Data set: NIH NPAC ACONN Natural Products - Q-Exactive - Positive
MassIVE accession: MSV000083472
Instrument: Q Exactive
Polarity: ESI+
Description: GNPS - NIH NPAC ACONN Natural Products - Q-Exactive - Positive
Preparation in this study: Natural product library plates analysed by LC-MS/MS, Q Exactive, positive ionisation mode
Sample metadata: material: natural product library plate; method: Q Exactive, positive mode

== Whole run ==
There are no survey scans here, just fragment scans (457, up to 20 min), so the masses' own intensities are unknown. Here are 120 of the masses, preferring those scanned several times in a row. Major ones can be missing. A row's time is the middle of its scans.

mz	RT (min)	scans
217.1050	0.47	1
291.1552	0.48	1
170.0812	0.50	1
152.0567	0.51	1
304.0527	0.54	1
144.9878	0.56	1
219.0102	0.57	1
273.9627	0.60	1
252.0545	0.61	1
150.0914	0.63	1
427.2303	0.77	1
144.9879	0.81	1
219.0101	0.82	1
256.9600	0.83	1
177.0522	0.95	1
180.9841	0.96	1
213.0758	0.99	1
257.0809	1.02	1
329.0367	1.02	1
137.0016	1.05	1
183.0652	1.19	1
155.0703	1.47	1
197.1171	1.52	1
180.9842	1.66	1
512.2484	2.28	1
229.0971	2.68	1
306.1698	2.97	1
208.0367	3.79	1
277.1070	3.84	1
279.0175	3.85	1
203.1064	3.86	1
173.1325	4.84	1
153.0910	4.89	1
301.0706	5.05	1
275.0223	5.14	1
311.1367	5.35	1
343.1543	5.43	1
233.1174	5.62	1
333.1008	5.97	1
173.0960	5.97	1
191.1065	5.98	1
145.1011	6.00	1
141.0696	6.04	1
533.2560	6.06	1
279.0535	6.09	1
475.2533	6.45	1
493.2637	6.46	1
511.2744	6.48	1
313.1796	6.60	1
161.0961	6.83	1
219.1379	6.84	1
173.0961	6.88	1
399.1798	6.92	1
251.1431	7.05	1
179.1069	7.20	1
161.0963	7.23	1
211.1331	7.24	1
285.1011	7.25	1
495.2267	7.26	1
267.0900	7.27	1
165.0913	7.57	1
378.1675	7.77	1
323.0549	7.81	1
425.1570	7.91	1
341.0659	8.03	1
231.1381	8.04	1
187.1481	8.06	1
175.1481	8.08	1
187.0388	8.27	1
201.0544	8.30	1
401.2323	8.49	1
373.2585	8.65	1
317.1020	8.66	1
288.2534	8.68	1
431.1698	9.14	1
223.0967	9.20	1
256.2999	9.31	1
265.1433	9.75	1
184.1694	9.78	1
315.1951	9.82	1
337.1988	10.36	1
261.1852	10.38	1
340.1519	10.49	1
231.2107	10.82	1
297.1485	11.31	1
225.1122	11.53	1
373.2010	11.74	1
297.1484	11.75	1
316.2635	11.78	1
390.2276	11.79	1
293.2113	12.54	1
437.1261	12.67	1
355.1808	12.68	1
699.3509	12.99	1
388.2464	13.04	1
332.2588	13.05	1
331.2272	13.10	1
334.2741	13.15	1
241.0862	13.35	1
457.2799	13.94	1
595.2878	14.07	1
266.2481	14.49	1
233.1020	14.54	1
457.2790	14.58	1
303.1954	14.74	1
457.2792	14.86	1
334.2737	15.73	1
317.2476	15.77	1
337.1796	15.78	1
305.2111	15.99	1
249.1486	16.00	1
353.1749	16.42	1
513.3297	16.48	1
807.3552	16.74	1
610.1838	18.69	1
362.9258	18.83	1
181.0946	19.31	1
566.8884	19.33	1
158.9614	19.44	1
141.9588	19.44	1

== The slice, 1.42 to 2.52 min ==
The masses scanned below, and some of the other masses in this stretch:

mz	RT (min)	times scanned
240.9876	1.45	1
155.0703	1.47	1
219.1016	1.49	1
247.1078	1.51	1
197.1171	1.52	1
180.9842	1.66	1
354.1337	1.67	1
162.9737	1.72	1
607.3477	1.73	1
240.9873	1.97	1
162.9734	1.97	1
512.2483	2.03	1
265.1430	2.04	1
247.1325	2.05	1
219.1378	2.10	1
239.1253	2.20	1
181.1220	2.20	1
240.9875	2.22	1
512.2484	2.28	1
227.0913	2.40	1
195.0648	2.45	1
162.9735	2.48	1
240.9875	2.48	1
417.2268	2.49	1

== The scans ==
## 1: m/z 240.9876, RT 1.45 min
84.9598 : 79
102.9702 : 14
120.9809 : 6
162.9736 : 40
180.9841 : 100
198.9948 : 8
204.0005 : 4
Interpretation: Reads as inorganic or metal-containing ion. A better scan would help confirm this. Confidence 0.78.

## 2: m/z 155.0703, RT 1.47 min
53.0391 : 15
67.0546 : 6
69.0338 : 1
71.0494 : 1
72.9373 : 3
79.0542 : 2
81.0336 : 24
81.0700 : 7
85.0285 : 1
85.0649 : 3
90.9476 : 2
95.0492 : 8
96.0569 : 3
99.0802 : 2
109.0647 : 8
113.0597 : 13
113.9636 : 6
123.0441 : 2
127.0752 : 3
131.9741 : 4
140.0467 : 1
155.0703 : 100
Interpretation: The ion is C8H11O3+. Confidence 0.99.
Peaks: m/z 53.0391 C4H5+; m/z 67.0546 C5H7+; m/z 69.0338 C4H5O+; m/z 71.0494 C4H7O+; m/z 79.0542 C6H7+; m/z 81.0336 C5H5O+; m/z 81.0700 C6H9+; m/z 85.0285 C4H5O2+; m/z 85.0649 C5H9O+; m/z 95.0492 C6H7O+; m/z 99.0802 C6H11O+; m/z 109.0647 C7H9O+; m/z 113.0597 C6H9O2+; m/z 123.0441 C7H7O2+; m/z 127.0752 C7H11O2+; m/z 155.0703 C8H11O3+ (precursor)

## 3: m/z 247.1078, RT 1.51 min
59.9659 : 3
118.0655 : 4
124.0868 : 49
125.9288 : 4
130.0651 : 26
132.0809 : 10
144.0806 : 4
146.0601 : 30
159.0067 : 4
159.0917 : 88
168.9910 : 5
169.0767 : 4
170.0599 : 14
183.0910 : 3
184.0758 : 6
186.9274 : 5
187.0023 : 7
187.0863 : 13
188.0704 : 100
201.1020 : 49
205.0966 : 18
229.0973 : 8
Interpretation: Neutral formula C13H14N2O3 ([M+H]+); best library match N-Acetyltryptophan, SMILES N(C(C)=O)C(Cc1c[nH]c2ccccc12)C(=O)O. Compound class: Organic acids and derivatives > Carboxylic acids and derivatives.
Peaks: m/z 118.0655 C8H8N+ (*c1c[nH]c2ccccc12); m/z 130.0651 C9H8N+ indolylmethyl (quinolinium); m/z 132.0809 C9H10N+ (*Cc1c[nH]c2ccccc12); m/z 144.0806 C10H10N+; m/z 146.0601 C9H8NO+; m/z 159.0917 C10H11N2+ tryptophan immonium; m/z 169.0767 C11H9N2+; m/z 170.0599 C11H8NO+; m/z 183.0910 C12H11N2+; m/z 184.0758 C12H10NO+; m/z 187.0863 C11H11N2O+; m/z 188.0704 C11H10NO2+ (*C(Cc1c[nH]c2ccccc12)C(=O)O); m/z 201.1020 C12H13N2O+; m/z 205.0966 C11H13N2O2+; m/z 229.0973 C13H13N2O2+

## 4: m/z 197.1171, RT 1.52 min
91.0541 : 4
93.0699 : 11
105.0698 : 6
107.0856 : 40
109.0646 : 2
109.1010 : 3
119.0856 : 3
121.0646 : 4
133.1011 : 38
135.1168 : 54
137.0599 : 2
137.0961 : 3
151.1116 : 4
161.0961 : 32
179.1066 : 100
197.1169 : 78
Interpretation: C11H16O3, seen as [M+H]+. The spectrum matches Loliolide, CC12CC(O)CC(C)(C)C1=CC(=O)O2 (MSI level 2). Belongs to Organoheterocyclic compounds > Benzofurans.
Peaks: m/z 91.0541 C7H7+; m/z 93.0699 C7H9+; m/z 105.0698 C8H9+; m/z 107.0856 C8H11+; m/z 109.0646 C7H9O+; m/z 109.1010 C8H13+; m/z 119.0856 C9H11+; m/z 121.0646 C8H9O+; m/z 133.1011 C10H13+; m/z 135.1168 C10H15+; m/z 137.0599 C8H9O2+; m/z 137.0961 C9H13O+; m/z 151.1116 C10H15O+; m/z 161.0961 C11H13O+; m/z 179.1066 C11H15O2+; m/z 197.1169 C11H17O3+ (precursor)

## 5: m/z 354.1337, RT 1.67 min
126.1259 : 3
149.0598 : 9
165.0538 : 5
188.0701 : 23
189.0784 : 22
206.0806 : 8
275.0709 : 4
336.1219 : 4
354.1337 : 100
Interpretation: C20H19NO5, seen as [M+H]+. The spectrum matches Protopine, CN1CCc2cc3c(cc2C(=O)Cc2ccc4c(c2C1)OCO4)OCO3 (MSI level 2). Compound class: Protopine alkaloids.
Peaks: m/z 149.0598 C9H9O2+; m/z 165.0538 C9H9O3+; m/z 188.0701 C11H10NO2+; m/z 189.0784 C11H11NO2+•; m/z 206.0806 C11H12NO3+; m/z 336.1219 C20H18NO4+; m/z 354.1337 C20H20NO5+ (precursor)

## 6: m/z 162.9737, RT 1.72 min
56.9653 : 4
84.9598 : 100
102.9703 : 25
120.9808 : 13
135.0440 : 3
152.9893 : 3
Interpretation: Reads as inorganic or metal-containing ion. Confidence 0.80.

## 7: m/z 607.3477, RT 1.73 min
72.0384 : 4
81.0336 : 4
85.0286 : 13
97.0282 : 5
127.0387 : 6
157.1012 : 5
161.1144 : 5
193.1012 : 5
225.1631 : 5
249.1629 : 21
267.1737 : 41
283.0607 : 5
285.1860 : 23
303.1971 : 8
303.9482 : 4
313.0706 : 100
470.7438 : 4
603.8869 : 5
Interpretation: [M+H]+ of C33H50O10; a weak lead is C=C(CCC1=C(C)C2C(CC3C4CC=C5CC(O)CC(O)C5(C)C4C(O)CC32C)O1)COC1OC(CO)C(O)C(O)C1O or something close to it. Confidence 0.61. Class: Steroids and steroid derivatives.
Ranked candidates: C=C(CCC1=C(C)C2C(CC3C4CC=C5CC(O)CC(O)C5(C)C4C(O)CC32C)O1)COC1OC(CO)C(O)C(O)C1O as [M+H]+ (41%); CC1C2C(CC3C4CC=C5CC(O)CC(O)C5(C)C4C(O)CC32C)OC12CCC(C)(COC1OC(CO)C(O)C(O)C1O)O2 as [M+H-H2O]+ (5%); none of these (54%)
Peaks: m/z 85.0286 C4H5O2+; m/z 97.0282 C5H5O2+; m/z 127.0387 C6H7O3+; m/z 157.1012 C12H13+; m/z 193.1012 C15H13+; m/z 225.1631 C17H21+; m/z 249.1629 C19H21+; m/z 267.1737 C19H23O+; m/z 283.0607 C16H11O5+; m/z 313.0706 C17H13O6+

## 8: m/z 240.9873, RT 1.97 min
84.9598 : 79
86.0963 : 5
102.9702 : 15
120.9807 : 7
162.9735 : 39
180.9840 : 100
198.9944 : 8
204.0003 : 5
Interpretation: Reads as inorganic or metal-containing ion. Confidence 0.80.

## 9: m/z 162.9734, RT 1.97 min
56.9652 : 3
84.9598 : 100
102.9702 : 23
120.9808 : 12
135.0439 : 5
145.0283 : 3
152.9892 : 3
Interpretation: Reads as inorganic or metal-containing ion. Confidence 0.80.

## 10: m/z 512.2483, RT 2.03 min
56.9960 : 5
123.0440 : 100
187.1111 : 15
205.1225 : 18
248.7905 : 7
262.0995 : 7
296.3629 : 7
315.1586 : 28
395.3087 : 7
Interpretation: [M+NH4]+ of C25H34O10; probably OCC1OC(OC(CCCCc2ccc(O)c(O)c2)CCc2ccc(O)c(O)c2)C(O)C(O)C1O or a near isomer. Confidence 0.89. Class: Diarylheptanoids.
Ranked candidates for C25H34O10 [M+NH4]+: OCC1OC(OC(CCCCc2ccc(O)c(O)c2)CCc2ccc(O)c(O)c2)C(O)C(O)C1O (13%); none of these (87%)
Peaks: m/z 123.0440 C7H7O2+; m/z 187.1111 C13H15O+; m/z 205.1225 C13H17O2+; m/z 315.1586 C19H23O4+

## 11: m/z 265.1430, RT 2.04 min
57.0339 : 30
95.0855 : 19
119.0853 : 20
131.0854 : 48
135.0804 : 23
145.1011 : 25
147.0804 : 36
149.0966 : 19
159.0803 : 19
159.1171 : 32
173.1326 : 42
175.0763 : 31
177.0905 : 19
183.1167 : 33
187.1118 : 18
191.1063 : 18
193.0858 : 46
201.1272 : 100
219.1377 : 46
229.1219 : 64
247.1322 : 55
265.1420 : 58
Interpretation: The ion is C15H21O4+. Confidence 1.00. Class: Prenol lipids.
Peaks: m/z 57.0339 C3H5O+; m/z 95.0855 C7H11+; m/z 119.0853 C9H11+; m/z 131.0854 C10H11+; m/z 135.0804 C9H11O+; m/z 145.1011 C11H13+; m/z 147.0804 C10H11O+; m/z 149.0966 C10H13O+; m/z 159.0803 C11H11O+; m/z 159.1171 C12H15+; m/z 173.1326 C13H17+; m/z 175.0763 C11H11O2+; m/z 177.0905 C11H13O2+; m/z 183.1167 C14H15+; m/z 187.1118 C13H15O+; m/z 191.1063 C12H15O2+; m/z 193.0858 C11H13O3+; m/z 201.1272 C14H17O+; m/z 219.1377 C14H19O2+; m/z 229.1219 C15H17O2+; m/z 247.1322 C15H19O3+; m/z 265.1420 C15H21O4+ (precursor)

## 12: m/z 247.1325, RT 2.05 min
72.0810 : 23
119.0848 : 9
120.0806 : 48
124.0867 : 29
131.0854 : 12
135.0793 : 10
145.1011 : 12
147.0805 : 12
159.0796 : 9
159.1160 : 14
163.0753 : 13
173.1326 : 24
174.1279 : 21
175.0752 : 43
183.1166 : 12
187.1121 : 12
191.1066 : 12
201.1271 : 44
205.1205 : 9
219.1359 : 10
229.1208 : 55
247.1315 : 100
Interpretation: Neutral losses: H2O to 229.1208, CH2O2 to 201.1271, CH2O2 + H2O to 183.1166, C2H2O3 to 173.1326. By mass alone: 174.1279 C12H16N+, 173.1326 C13H17+, 145.1011 C11H13+, 131.0854 C10H11+, 124.0867 C6H10N3+, 72.0810 C4H10N+.

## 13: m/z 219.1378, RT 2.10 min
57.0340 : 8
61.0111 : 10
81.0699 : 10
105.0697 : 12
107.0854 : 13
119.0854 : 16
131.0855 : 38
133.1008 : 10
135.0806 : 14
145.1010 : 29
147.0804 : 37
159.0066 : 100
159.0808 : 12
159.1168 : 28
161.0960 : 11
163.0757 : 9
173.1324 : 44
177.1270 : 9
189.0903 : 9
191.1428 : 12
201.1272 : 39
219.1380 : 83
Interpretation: The ion is C14H19O2+. Confidence 1.00.
Peaks: m/z 57.0340 C3H5O+; m/z 81.0699 C6H9+; m/z 105.0697 C8H9+; m/z 107.0854 C8H11+; m/z 119.0854 C9H11+; m/z 131.0855 C10H11+; m/z 133.1008 C10H13+; m/z 135.0806 C9H11O+; m/z 145.1010 C11H13+; m/z 147.0804 C10H11O+; m/z 159.0808 C11H11O+; m/z 159.1168 C12H15+; m/z 161.0960 C11H13O+; m/z 163.0757 C10H11O2+; m/z 173.1324 C13H17+; m/z 177.1270 C12H17O+; m/z 189.0903 C12H13O2+; m/z 191.1428 C13H19O+; m/z 201.1272 C14H17O+; m/z 219.1380 C14H19O2+ (precursor)

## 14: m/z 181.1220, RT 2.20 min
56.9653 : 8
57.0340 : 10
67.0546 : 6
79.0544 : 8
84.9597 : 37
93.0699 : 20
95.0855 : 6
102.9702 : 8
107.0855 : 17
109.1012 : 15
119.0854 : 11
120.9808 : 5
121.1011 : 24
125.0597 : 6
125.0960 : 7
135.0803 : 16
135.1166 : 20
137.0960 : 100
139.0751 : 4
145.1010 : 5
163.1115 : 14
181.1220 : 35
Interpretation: Tentatively Dihydroactinidiolide, CC1(C)CCCC2(C)OC(=O)C=C12 (C11H16O2, [M+H]+). Confidence 0.53.
Ranked candidates for C11H16O2 [M+H]+: Dihydroactinidiolide, CC1(C)CCCC2(C)OC(=O)C=C12 (53%); 6,6,8-trimethyl-2-oxabicyclo[3.3.1]non-7-en-3-one, CC1=CC(C)(C)C2CC(=O)OC1C2 (5%); CC1=C(C)C2(C)CC(=O)OC2(C)C1 (3%); 2-(3,3-dimethyl-2-bicyclo[2.2.1]heptanylidene)acetic acid, CC1(C)C(=CC(=O)O)C2CCC1C2 (3%); none of these (36%)
Peaks: m/z 57.0340 C3H5O+; m/z 67.0546 C5H7+; m/z 79.0544 C6H7+; m/z 93.0699 C7H9+; m/z 95.0855 C7H11+; m/z 107.0855 C8H11+; m/z 109.1012 C8H13+; m/z 119.0854 C9H11+; m/z 121.1011 C9H13+; m/z 125.0597 C7H9O2+; m/z 125.0960 C8H13O+; m/z 135.0803 C9H11O+; m/z 135.1166 C10H15+; m/z 137.0960 C9H13O+; m/z 139.0751 C8H11O2+; m/z 145.1010 C11H13+; m/z 163.1115 C11H15O+; m/z 181.1220 C11H17O2+ (precursor)

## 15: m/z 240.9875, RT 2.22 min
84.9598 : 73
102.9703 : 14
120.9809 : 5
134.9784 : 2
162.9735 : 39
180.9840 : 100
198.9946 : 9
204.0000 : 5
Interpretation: Reads as inorganic or metal-containing ion. A better scan would help confirm this. Confidence 0.78.

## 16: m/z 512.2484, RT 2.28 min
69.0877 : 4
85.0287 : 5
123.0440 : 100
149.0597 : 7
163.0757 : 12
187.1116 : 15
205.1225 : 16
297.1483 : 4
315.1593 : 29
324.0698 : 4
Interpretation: [M+NH4]+, C25H34O10, OCC1OC(OC(CCCCc2ccc(O)c(O)c2)CCc2ccc(O)c(O)c2)C(O)C(O)C1O, 2-[(3R)-1,7-bis(3,4-dihydroxyphenyl)heptan-3-yl]oxy-6-(hydroxymethyl)oxane-3,4,5-triol [level 2] Stereochemistry is not determined. Class: Phenylpropanoids and polyketides > Diarylheptanoids.
Peaks: m/z 85.0287 C4H5O2+; m/z 123.0440 C7H7O2+; m/z 149.0597 C9H9O2+; m/z 163.0757 C10H11O2+; m/z 187.1116 C13H15O+; m/z 205.1225 C13H17O2+; m/z 315.1593 C19H23O4+

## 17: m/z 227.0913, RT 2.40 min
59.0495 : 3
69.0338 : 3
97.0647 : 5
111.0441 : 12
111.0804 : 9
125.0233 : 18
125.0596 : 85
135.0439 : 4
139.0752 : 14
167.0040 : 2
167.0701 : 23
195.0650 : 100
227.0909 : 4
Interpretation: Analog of 3-(4-methoxy-6-oxopyran-2-yl)butanoic acid (COc1cc(C(C)CC(=O)O)oc(=O)c1); mass difference +14.0157, +CH2. (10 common, 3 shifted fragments) Likely C11H14O5, observed as [M+H]+. Likely change: one more CH2 (methylated form or homolog). The link is tentative.
Peaks: m/z 59.0495 C3H7O+; m/z 69.0338 C4H5O+; m/z 97.0647 C6H9O+; m/z 111.0441 C6H7O2+; m/z 111.0804 C7H11O+; m/z 125.0233 C6H5O3+; m/z 125.0596 C7H9O2+; m/z 135.0439 C8H7O2+; m/z 139.0752 C8H11O2+; m/z 167.0701 C9H11O3+; m/z 195.0650 C10H11O4+; m/z 227.0909 C11H15O5+ (precursor)

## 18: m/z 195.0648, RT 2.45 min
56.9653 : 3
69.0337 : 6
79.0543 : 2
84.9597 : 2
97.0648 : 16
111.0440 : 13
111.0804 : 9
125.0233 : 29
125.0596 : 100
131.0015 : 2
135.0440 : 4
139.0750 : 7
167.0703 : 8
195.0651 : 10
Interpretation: The ion is C10H11O4+. Confidence 1.00. Class: Pyrans. May be an in-source fragment.
Peaks: m/z 69.0337 C4H5O+; m/z 97.0648 C6H9O+; m/z 111.0440 C6H7O2+; m/z 111.0804 C7H11O+; m/z 125.0233 C6H5O3+; m/z 125.0596 C7H9O2+; m/z 135.0440 C8H7O2+; m/z 139.0750 C8H11O2+; m/z 167.0703 C9H11O3+; m/z 195.0651 C10H11O4+ (precursor)

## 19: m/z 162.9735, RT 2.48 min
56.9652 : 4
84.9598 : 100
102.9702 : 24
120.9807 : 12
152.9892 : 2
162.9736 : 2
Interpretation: Reads as inorganic or metal-containing ion. Confidence 0.80.

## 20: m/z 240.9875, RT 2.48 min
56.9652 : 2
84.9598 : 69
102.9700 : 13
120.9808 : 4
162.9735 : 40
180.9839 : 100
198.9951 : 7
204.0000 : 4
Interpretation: Reads as inorganic or metal-containing ion. A better scan would help confirm this. Confidence 0.78.

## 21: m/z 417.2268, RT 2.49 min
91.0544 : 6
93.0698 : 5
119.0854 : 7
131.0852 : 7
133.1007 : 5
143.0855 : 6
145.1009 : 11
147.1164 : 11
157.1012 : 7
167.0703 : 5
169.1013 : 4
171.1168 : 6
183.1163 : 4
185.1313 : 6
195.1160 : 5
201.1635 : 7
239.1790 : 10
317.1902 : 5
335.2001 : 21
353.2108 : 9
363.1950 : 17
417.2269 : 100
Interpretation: Ion formula probably C24H33O6+. Confidence 0.87.
Ranked candidates for C24H32O6 [M+H]+: Hellebrigenin, CC12CCC3C(CCC4(O)CC(O)CCC34C=O)C1(O)CCC2c1ccc(=O)oc1 (27%); CC12C(O)CC(O)CC1CCC1C2CC(O)C2(C)C(c3ccc(=O)oc3)CC3OC312 (4%); CC12C(O)CC(O)CC1CCC1C2CCC2(C)C(c3ccc(=O)oc3)C(O)C3OC132 (4%); none of these (65%)
Peaks: m/z 91.0544 C7H7+; m/z 93.0698 C7H9+; m/z 119.0854 C9H11+; m/z 131.0852 C10H11+; m/z 133.1007 C10H13+; m/z 143.0855 C11H11+; m/z 145.1009 C11H13+; m/z 147.1164 C11H15+; m/z 157.1012 C12H13+; m/z 167.0703 C9H11O3+; m/z 169.1013 C13H13+; m/z 171.1168 C13H15+; m/z 183.1163 C14H15+; m/z 195.1160 C15H15+; m/z 201.1635 C15H21+; m/z 239.1790 C18H23+; m/z 317.1902 C23H25O+; m/z 335.2001 C23H27O2+; m/z 353.2108 C23H29O3+; m/z 363.1950 C24H27O3+; m/z 417.2269 C24H33O6+ (precursor)

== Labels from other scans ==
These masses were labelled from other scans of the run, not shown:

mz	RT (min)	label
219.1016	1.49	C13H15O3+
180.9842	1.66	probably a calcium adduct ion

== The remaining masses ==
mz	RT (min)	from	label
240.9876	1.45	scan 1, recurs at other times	probably an inorganic or metal-containing ion (perhaps background, or a peak's tail)
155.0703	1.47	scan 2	C8H11O3+
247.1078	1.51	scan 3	putatively N-Acetyltryptophan, C13H14N2O3 [M+H]+
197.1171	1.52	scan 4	putatively Loliolide, C11H16O3 [M+H]+
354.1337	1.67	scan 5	putatively Protopine, C20H19NO5 [M+H]+
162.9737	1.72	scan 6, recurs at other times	probably an inorganic or metal-containing ion (perhaps background, or a peak's tail)
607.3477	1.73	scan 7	tentatively C=C(CCC1=C(C)C2C(CC3C4CC=C5CC(O)CC(O)C5(C)C4C(O)CC32C)O1)COC1OC(CO)C(O)C(O)C1O or an isomer, C33H50O10 [M+H]+
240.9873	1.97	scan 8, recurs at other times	probably an inorganic or metal-containing ion (perhaps background, or a peak's tail)
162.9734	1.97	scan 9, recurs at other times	probably an inorganic or metal-containing ion (perhaps background, or a peak's tail)
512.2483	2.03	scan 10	likely OCC1OC(OC(CCCCc2ccc(O)c(O)c2)CCc2ccc(O)c(O)c2)C(O)C(O)C1O or an isomer, C25H34O10 [M+NH4]+
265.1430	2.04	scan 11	C15H21O4+
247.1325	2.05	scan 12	not assigned
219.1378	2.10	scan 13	C14H19O2+
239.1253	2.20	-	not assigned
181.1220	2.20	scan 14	tentatively Dihydroactinidiolide, C11H16O2 [M+H]+
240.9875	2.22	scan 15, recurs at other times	probably an inorganic or metal-containing ion (perhaps background, or a peak's tail)
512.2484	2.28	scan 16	putatively 2-[(3R)-1,7-bis(3,4-dihydroxyphenyl)heptan-3-yl]oxy-6-(hydroxymethyl)oxane-3,4,5-triol or an isomer, C25H34O10 [M+NH4]+
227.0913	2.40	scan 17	probably C11H14O5 [M+H]+
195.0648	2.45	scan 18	C10H11O4+
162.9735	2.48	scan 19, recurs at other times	probably an inorganic or metal-containing ion (perhaps background, or a peak's tail)
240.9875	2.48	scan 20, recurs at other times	probably an inorganic or metal-containing ion (perhaps background, or a peak's tail)
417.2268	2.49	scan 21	tentatively C24H33O6+